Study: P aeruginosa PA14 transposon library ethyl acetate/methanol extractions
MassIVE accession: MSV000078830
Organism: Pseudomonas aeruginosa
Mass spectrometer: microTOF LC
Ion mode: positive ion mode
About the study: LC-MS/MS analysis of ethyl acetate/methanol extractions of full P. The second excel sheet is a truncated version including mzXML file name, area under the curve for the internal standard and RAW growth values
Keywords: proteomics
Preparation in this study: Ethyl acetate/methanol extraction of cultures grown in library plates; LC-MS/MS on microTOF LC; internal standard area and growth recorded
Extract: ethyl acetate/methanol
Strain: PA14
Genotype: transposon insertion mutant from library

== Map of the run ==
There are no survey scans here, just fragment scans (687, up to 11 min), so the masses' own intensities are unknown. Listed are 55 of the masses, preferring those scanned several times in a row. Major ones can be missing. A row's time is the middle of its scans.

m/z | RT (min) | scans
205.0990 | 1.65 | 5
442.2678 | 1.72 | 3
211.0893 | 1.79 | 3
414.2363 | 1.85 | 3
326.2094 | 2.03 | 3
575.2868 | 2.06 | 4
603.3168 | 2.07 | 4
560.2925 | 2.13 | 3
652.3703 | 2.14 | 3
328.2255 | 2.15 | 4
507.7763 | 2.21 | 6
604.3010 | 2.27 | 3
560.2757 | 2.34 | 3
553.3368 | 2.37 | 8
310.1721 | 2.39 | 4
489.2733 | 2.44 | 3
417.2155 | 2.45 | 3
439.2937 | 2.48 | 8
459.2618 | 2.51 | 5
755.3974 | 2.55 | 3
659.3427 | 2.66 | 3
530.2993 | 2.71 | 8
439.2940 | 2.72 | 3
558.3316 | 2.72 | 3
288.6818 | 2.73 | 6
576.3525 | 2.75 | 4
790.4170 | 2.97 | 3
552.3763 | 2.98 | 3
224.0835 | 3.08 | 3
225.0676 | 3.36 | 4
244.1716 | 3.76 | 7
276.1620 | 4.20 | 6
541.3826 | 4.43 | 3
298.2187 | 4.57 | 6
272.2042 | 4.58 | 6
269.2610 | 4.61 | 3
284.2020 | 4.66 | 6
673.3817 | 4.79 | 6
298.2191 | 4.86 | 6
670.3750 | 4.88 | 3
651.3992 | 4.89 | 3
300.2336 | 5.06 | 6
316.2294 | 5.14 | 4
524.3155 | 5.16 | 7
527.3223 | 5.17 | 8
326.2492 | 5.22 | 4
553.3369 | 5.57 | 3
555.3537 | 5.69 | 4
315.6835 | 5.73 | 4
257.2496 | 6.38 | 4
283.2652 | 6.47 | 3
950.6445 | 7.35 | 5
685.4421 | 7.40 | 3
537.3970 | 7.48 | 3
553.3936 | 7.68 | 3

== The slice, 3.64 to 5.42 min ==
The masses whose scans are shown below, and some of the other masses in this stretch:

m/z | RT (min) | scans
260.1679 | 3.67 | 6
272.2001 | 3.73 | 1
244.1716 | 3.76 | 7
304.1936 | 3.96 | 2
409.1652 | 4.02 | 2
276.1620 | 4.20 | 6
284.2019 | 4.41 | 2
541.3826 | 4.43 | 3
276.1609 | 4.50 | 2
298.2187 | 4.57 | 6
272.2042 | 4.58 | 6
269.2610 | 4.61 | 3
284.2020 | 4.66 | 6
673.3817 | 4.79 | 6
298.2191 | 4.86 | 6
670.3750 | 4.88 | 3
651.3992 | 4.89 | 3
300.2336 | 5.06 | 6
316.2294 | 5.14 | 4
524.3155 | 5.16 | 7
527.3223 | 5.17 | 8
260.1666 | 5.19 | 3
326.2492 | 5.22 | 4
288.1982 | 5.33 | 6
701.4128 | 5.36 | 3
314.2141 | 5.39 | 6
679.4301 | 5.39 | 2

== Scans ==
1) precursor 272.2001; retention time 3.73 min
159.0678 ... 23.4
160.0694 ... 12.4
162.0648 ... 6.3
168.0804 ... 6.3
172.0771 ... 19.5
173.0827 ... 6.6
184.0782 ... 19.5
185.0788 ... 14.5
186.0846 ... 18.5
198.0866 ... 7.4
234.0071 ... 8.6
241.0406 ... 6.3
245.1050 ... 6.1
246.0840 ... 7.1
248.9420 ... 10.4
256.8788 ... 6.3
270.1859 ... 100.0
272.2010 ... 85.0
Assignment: Likely formula C18H25NO ([M+H]+, ion C18H26NO+).

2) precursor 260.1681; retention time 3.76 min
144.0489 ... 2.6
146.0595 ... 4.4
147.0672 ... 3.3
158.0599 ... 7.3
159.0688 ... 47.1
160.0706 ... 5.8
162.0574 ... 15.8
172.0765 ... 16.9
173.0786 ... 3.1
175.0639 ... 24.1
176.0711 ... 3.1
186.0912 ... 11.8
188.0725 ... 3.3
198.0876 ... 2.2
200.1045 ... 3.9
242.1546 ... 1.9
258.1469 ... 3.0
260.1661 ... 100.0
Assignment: Probably not a sample metabolite as such: calcium adduct ion, CaC15H26N+. Estimated probability 0.70.

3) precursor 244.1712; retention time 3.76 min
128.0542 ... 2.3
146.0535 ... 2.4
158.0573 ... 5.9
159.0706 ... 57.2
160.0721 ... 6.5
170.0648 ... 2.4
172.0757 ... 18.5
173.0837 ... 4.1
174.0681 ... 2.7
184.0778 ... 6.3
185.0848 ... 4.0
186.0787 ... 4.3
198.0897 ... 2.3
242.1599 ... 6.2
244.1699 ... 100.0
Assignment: Ion formula probably C16H22NO+. This scan alone may not settle the call.

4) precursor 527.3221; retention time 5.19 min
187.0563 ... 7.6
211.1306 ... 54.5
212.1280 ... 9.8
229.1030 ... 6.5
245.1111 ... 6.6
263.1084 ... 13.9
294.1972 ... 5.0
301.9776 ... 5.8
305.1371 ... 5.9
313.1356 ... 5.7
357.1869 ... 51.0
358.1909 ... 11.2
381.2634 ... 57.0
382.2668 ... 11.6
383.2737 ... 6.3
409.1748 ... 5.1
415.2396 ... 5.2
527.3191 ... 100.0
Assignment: Likely Rha-C10-C10, CCCCCCCC(CC(=O)O)OC(=O)CC(CCCCCCC)OC1OC(C)C(O)C(O)C1O or a close isomer (C26H48O9, [M+Na]+). Estimated probability 0.74. Likely class: Fatty Acyls.
Peak formulas, by exact mass: 383.2737 C20H40NaO5+ | 527.3191 precursor

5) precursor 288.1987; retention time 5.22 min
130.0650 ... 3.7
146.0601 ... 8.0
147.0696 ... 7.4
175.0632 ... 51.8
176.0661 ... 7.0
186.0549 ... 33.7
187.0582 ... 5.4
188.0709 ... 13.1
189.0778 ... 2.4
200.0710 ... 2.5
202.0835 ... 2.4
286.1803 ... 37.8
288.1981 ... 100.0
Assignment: Probably not a sample metabolite as such: calcium adduct ion, CaC17H30N+. Estimated probability 0.56.

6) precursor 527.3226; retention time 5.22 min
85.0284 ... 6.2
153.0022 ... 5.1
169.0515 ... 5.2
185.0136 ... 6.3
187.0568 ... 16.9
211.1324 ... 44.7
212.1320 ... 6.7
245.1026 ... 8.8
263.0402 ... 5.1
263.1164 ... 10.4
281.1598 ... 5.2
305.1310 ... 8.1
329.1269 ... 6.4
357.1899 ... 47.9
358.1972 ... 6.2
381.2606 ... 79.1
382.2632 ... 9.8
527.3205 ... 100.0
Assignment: [M+Na]+ of C26H48O9; a weak lead is Rha-C10-C10, CCCCCCCC(CC(=O)O)OC(=O)CC(CCCCCCC)OC1OC(C)C(O)C(O)C1O or something close to it. Estimated probability 0.51.
Peak formulas, by exact mass: 85.0284 C4H5O2+ | 187.0568 C6H12NaO5+ | 245.1026 C11H17O6+ | 281.1598 C12H25O7+ | 381.2606 C20H38NaO5+ | 527.3205 precursor

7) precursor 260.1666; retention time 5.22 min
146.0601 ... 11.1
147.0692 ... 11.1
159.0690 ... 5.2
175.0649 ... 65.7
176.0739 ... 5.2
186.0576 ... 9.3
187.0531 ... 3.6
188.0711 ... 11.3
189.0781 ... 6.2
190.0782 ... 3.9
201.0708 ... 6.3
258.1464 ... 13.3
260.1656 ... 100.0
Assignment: Likely formula C16H21NO2 ([M+H]+, ion C16H22NO2+).

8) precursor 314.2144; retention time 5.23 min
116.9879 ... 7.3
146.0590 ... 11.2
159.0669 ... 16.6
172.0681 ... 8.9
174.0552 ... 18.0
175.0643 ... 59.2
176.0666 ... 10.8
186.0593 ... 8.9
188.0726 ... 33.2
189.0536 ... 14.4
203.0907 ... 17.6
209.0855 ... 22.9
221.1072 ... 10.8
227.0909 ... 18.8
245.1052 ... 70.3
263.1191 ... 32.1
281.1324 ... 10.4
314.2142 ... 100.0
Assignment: Ion formula probably C20H28NO2+. This scan alone may not settle the call.

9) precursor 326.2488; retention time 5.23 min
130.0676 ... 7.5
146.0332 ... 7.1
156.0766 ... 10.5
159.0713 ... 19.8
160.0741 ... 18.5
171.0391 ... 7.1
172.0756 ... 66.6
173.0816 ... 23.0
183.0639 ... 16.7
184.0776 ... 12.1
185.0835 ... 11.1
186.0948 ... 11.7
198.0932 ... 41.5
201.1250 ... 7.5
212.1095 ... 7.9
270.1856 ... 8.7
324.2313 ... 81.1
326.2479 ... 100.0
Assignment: Likely formula C22H31NO ([M+H]+, ion C22H32NO+). Estimated probability 0.94. Likely class: Quinolines and derivatives.
Peak formulas, by exact mass: 160.0741 C10H10NO+ | 172.0756 C11H10NO+ | 184.0776 C12H10NO+ | 198.0932 C13H12NO+ | 201.1250 C14H17O+ | 270.1856 C18H24NO+ loss of C4H8 | 326.2479 precursor

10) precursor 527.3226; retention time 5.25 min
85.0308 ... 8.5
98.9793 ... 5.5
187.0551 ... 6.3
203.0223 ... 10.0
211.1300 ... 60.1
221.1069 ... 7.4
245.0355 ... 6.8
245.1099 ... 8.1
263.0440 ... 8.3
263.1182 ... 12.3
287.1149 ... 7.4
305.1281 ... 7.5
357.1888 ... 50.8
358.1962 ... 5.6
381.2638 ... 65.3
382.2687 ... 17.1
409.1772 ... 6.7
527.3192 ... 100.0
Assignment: Likely Rha-C10-C10, CCCCCCCC(CC(=O)O)OC(=O)CC(CCCCCCC)OC1OC(C)C(O)C(O)C1O or a close isomer (C26H48O9, [M+Na]+). Estimated probability 0.73. Likely class: Fatty Acyls.
Peak formulas, by exact mass: 211.1300 C10H20NaO3+ | 287.1149 C13H19O7+ | 527.3192 precursor

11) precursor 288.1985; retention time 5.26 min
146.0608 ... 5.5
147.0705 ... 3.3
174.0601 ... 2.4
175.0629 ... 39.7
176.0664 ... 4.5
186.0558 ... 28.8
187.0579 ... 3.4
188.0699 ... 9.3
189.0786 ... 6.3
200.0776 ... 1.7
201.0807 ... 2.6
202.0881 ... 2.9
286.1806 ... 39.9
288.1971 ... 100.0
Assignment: Probably not a sample metabolite as such: calcium adduct ion, CaC17H30N+. Estimated probability 0.56.

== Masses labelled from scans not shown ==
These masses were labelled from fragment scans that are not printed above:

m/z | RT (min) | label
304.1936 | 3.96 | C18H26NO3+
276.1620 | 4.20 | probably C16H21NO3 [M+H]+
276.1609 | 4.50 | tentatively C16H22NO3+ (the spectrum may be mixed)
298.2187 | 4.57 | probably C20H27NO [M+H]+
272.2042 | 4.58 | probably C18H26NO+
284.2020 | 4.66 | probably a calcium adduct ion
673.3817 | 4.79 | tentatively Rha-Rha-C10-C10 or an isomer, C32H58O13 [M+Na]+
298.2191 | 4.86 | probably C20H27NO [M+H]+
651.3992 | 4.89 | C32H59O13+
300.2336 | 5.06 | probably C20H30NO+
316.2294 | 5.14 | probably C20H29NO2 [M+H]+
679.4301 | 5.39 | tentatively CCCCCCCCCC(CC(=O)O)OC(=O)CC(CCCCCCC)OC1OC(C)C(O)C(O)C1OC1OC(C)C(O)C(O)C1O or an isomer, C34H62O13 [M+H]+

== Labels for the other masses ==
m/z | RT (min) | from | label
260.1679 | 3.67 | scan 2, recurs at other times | probably a calcium adduct ion (perhaps background, or a peak's tail)
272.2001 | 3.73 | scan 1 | probably C18H25NO [M+H]+
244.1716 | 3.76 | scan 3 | tentatively C16H22NO+
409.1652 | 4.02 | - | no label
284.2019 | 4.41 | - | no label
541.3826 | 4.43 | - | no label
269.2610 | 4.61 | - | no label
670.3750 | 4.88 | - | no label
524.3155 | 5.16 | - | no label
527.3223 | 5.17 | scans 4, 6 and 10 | likely Rha-C10-C10 or an isomer, C26H48O9 [M+Na]+
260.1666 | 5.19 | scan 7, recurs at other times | probably C16H21NO2 [M+H]+ (perhaps background, or a peak's tail)
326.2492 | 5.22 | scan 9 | probably C22H31NO [M+H]+
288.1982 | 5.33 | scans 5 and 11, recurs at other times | probably a calcium adduct ion (perhaps background, or a peak's tail)
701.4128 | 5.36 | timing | probably [M+Na]+ of the molecule that gives 679.4301 (C34H62O13)
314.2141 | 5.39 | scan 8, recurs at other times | tentatively C20H28NO2+ (perhaps background, or a peak's tail)

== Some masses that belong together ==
- At 5.39 min, 2 masses probably come from one molecule, tentatively CCCCCCCCCC(CC(=O)O)OC(=O)CC(CCCCCCC)OC1OC(C)C(O)C(O)C1OC1OC(C)C(O)C(O)C1O or an isomer (C34H62O13): 679.4301 [M+H]+ and 701.4128 [M+Na]+.